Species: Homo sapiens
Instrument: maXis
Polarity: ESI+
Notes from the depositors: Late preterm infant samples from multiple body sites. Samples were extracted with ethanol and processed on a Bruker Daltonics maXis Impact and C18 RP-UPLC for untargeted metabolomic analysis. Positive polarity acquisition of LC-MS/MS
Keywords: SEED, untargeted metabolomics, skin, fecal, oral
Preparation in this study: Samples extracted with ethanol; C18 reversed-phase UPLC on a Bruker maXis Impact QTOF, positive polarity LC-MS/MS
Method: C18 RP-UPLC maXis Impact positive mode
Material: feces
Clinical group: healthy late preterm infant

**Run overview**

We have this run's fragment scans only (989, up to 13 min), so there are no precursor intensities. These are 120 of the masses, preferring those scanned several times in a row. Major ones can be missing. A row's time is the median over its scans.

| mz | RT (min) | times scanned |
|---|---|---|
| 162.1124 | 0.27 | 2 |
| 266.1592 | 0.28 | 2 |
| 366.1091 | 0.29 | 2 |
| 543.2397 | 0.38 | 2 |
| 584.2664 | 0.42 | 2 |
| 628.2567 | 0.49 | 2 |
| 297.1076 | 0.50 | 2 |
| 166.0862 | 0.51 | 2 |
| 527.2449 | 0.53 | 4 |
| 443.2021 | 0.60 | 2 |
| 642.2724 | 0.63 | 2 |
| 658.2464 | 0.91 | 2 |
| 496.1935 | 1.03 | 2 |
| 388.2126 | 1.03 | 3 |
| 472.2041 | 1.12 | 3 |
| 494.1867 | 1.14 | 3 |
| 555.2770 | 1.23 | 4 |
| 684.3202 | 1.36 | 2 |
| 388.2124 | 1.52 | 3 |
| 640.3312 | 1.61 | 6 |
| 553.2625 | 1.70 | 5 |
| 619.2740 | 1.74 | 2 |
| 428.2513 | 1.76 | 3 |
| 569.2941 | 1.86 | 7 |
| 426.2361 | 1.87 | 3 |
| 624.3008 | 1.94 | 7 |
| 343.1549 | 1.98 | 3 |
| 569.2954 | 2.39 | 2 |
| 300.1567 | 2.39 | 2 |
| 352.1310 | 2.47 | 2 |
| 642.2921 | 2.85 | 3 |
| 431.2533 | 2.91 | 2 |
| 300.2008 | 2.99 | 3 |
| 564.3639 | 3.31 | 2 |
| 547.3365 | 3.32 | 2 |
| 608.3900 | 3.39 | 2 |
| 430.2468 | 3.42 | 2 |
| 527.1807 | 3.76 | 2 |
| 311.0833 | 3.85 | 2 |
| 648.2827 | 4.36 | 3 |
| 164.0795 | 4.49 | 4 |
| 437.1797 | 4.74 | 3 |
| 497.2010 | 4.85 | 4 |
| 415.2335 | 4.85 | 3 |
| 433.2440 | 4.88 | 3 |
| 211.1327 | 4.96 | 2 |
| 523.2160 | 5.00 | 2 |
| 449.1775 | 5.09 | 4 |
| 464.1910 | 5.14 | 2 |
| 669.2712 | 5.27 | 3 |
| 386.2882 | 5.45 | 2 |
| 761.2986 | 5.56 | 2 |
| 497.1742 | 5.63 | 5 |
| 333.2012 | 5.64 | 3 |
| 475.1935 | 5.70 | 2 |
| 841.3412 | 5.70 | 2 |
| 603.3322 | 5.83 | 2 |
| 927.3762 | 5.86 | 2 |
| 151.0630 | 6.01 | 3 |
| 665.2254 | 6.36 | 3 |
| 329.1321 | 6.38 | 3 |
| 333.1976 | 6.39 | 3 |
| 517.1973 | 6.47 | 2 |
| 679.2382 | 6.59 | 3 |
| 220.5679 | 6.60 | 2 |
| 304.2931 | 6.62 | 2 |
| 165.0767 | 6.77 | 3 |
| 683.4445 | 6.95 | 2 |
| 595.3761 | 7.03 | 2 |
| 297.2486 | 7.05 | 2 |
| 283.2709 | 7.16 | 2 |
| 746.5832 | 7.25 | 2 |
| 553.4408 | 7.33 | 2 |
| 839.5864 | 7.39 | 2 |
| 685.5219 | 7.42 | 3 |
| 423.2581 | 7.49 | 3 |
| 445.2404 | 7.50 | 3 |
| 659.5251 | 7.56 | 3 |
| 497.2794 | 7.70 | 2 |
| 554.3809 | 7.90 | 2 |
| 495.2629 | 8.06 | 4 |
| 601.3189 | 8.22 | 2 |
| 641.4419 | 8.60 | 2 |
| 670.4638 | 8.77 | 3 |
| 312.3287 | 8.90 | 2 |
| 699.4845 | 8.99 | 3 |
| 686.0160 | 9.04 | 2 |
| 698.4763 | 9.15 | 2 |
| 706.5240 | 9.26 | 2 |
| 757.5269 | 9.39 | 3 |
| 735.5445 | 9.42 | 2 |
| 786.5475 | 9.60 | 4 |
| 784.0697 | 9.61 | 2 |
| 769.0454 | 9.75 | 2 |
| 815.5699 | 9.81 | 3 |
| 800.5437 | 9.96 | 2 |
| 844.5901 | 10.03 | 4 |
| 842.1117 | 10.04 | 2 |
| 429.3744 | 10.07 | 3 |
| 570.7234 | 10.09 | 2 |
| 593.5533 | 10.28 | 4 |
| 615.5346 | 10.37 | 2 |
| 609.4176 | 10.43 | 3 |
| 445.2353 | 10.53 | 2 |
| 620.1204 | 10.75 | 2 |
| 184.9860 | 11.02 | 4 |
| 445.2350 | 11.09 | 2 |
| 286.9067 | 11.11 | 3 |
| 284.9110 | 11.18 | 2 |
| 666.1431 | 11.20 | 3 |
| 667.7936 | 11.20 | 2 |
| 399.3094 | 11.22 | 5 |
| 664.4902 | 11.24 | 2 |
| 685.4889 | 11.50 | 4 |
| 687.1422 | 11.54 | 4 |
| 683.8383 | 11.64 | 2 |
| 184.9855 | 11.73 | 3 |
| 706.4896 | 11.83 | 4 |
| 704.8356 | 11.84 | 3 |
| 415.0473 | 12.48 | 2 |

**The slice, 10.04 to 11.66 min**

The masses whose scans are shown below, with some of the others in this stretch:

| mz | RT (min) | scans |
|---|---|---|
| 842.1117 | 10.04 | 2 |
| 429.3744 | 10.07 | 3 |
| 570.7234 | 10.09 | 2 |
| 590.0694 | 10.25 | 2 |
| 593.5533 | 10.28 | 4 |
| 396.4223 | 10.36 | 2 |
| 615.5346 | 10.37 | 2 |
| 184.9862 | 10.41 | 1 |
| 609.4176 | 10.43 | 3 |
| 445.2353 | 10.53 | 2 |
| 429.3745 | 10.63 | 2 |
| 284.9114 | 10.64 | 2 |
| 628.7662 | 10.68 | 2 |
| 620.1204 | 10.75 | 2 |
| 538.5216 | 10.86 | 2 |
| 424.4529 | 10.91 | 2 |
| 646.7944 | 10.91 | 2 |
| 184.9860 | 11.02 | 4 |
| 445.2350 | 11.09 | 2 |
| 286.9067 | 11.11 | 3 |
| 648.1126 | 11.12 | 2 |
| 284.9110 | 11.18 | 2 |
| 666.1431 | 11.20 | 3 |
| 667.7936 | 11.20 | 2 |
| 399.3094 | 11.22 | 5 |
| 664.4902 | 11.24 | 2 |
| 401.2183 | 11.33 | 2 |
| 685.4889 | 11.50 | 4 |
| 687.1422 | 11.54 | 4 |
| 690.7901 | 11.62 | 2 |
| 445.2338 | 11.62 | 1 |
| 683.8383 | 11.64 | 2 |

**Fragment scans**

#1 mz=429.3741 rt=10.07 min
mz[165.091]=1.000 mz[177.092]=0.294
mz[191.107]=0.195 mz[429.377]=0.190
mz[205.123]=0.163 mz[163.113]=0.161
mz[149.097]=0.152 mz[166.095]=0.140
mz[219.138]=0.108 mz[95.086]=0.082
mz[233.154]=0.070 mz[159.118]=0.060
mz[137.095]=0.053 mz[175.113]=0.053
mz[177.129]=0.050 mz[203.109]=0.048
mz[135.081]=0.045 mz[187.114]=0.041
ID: Ion formula probably C29H49O2+. Confidence 0.89. Class: Prenol lipids. This scan alone may not settle the call.
Annotated peaks: 95.086 = C7H11+ | 135.081 = C9H11O+ | 137.095 = C9H13O+ | 149.097 = C10H13O+ | 159.118 = C12H15+ | 163.113 = C11H15O+ | 165.091 = C10H13O2+ | 175.113 = C12H15O+ | 177.092 = C11H13O2+ | 177.129 = C12H17O+ | 187.114 = C13H15O+ | 191.107 = C12H15O2+ | 203.109 = C13H15O2+ | 205.123 = C13H17O2+ | 219.138 = C14H19O2+ | 233.154 = C15H21O2+ | 429.377 = precursor

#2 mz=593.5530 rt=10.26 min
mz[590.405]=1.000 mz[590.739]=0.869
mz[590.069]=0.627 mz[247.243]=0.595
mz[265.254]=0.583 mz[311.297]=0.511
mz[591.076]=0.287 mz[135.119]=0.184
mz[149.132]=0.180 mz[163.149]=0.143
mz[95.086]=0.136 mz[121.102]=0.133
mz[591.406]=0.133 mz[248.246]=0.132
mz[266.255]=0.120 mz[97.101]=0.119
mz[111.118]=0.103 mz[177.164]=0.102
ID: Composition C38H73O4+; not identified further. This scan alone may not settle the call. Some main peaks are unassigned, so the spectrum may be mixed.

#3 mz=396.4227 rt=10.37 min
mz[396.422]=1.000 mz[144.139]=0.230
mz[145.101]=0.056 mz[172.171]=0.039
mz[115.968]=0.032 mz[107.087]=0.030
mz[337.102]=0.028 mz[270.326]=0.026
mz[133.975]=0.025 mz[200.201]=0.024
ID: Ion formula probably C26H54NO+. Confidence 0.73.
Possible structures for C26H53NO [M+H]+ (probability): 0.09 16-methyl-N-octylheptadecanamide, CCCCCCCCNC(=O)CCCCCCCCCCCCCCC(C)C | 0.04 N-octadecyloctanamide, CCCCCCCCCCCCCCCCCCNC(=O)CCCCCCC | 0.87 not listed
Annotated peaks: 107.087 = C8H11+ | 144.139 = C8H18NO+ | 172.171 = C10H22NO+ | 200.201 = C12H26NO+ | 396.422 = precursor

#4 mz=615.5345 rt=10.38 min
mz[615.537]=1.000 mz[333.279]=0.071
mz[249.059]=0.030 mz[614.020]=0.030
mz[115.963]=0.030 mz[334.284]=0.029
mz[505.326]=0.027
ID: Composition C38H72NaO4+; not identified further. Another ion of the same compound would help confirm this.

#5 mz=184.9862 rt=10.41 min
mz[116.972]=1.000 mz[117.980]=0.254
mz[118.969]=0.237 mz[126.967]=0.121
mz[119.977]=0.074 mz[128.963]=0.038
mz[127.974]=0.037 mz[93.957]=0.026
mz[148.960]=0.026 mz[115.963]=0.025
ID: Reads as inorganic or metal-containing ion. Confidence 0.80.

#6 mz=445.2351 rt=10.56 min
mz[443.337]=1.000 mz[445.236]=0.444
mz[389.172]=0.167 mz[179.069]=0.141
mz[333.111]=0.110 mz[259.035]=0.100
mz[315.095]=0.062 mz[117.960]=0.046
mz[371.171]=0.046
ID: Ion formula probably C20H39NaO7P+. This scan alone may not settle the call.

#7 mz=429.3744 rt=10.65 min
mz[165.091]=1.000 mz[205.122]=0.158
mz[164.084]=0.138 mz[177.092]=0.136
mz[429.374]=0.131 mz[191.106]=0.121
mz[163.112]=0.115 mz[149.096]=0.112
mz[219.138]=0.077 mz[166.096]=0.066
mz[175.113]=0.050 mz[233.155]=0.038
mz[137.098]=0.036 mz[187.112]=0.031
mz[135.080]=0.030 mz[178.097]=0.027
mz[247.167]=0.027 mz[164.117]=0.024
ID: C29H49O2+; most likely C29H48O2 as [M+H]+. No structure assigned. Confidence 0.74. Class: Prenol lipids.
Annotated peaks: 149.096 = C10H13O+ | 163.112 = C11H15O+ | 165.091 = C10H13O2+ | 175.113 = C12H15O+ | 177.092 = C11H13O2+ | 191.106 = C12H15O2+ | 205.122 = C13H17O2+ | 219.138 = C14H19O2+ | 429.374 = precursor

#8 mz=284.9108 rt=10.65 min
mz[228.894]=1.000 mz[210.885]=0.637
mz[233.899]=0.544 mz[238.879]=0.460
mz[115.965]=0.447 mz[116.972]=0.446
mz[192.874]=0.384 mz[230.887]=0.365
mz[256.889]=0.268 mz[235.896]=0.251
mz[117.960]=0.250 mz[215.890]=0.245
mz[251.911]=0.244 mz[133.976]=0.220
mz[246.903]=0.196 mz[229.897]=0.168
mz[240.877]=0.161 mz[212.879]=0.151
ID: Reads as inorganic or metal-containing ion. Confidence 0.80.

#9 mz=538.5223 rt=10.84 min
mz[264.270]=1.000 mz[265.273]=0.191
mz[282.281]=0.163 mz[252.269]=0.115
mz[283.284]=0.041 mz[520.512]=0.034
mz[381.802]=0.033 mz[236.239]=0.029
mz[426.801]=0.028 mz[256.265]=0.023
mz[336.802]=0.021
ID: Likely the lipid Cer 34:1;O2 (C34H67NO3, [M+H]+). Confidence 0.76.
Annotated peaks: 252.269 = C17H34N+ | 264.270 = C18H34N+ | 282.281 = C18H36NO+

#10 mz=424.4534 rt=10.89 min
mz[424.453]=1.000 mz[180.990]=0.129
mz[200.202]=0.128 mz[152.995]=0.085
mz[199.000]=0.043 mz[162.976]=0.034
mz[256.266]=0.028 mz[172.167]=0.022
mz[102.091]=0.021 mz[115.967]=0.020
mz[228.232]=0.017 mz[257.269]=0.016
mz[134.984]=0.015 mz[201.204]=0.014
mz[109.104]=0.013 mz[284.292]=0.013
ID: Composition C28H58NO+; not identified further. This scan alone may not settle the call.

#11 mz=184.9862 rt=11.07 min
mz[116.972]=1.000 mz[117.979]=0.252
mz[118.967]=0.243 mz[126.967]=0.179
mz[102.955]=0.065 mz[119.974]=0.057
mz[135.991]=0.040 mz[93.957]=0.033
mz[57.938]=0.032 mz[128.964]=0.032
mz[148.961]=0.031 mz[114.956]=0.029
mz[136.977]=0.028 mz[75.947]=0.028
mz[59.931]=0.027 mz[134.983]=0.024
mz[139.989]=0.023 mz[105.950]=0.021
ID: Reads as inorganic or metal-containing ion. Confidence 0.80.

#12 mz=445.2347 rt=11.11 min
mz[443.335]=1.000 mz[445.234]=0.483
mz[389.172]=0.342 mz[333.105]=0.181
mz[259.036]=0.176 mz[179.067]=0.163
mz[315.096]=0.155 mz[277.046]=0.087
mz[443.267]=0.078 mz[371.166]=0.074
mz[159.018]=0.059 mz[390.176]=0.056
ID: Ion formula probably C20H39NaO7P+. Confidence 0.90. Class: Organic phosphonic acids and derivatives.
Annotated peaks: 159.018 = C4H9NaO3P+ | 179.067 = C8H12NaO3+ | 259.036 = C8H13NaO6P+ | 277.046 = C8H15NaO7P+ | 315.096 = C12H21NaO6P+ | 333.105 = C12H23NaO7P+ | 389.172 = C16H31NaO7P+ (C4H8 lost) | 445.234 = precursor

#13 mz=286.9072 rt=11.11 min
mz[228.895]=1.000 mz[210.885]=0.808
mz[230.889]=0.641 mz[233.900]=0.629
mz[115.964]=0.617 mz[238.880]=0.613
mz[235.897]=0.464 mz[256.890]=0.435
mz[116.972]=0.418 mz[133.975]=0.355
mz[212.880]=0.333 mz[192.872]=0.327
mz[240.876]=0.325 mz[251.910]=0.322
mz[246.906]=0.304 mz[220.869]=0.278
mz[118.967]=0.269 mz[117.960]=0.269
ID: Reads as inorganic or metal-containing ion. Confidence 0.80.

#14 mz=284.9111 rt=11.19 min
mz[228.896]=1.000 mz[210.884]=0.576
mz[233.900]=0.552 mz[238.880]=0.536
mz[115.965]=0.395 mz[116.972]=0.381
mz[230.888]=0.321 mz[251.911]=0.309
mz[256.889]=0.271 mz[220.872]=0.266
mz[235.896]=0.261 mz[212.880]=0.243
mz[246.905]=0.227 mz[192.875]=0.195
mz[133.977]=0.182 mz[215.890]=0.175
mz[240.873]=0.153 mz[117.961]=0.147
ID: Reads as inorganic or metal-containing ion. Confidence 0.80.

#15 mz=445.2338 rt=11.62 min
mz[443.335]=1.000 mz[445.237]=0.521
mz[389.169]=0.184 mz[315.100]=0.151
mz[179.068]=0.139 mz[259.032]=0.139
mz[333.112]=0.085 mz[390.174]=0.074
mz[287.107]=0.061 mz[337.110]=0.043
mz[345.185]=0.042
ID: Ion formula probably C20H39NaO7P+.

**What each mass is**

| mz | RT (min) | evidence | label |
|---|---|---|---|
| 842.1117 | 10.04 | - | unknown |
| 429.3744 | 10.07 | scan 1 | tentatively C29H49O2+ |
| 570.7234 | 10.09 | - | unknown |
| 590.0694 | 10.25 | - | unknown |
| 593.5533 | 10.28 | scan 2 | probably C38H73O4+ (the spectrum may be mixed) |
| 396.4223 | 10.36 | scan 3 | tentatively C26H54NO+ |
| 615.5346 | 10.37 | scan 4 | probably C38H72NaO4+ |
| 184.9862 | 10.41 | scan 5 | probably an inorganic or metal-containing ion |
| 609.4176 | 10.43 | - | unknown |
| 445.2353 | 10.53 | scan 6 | tentatively C20H39NaO7P+ |
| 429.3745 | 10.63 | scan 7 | probably C29H48O2 [M+H]+ |
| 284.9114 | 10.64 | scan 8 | probably an inorganic or metal-containing ion |
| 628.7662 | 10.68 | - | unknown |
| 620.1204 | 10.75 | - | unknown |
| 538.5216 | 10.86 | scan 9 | likely Cer 34:1;O2, C34H67NO3 [M+H]+ |
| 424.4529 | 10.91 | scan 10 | probably C28H58NO+ |
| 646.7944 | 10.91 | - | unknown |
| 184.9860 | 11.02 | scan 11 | probably an inorganic or metal-containing ion |
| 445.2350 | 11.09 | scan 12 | tentatively C20H39NaO7P+ |
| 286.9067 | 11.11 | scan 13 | probably an inorganic or metal-containing ion |
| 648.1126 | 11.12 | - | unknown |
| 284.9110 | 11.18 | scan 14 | probably an inorganic or metal-containing ion |
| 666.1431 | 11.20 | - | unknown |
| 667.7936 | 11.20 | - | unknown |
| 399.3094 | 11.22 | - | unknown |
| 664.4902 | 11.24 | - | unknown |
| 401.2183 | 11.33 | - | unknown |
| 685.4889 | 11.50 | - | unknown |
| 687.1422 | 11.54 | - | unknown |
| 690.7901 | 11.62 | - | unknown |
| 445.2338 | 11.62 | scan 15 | tentatively C20H39NaO7P+ |
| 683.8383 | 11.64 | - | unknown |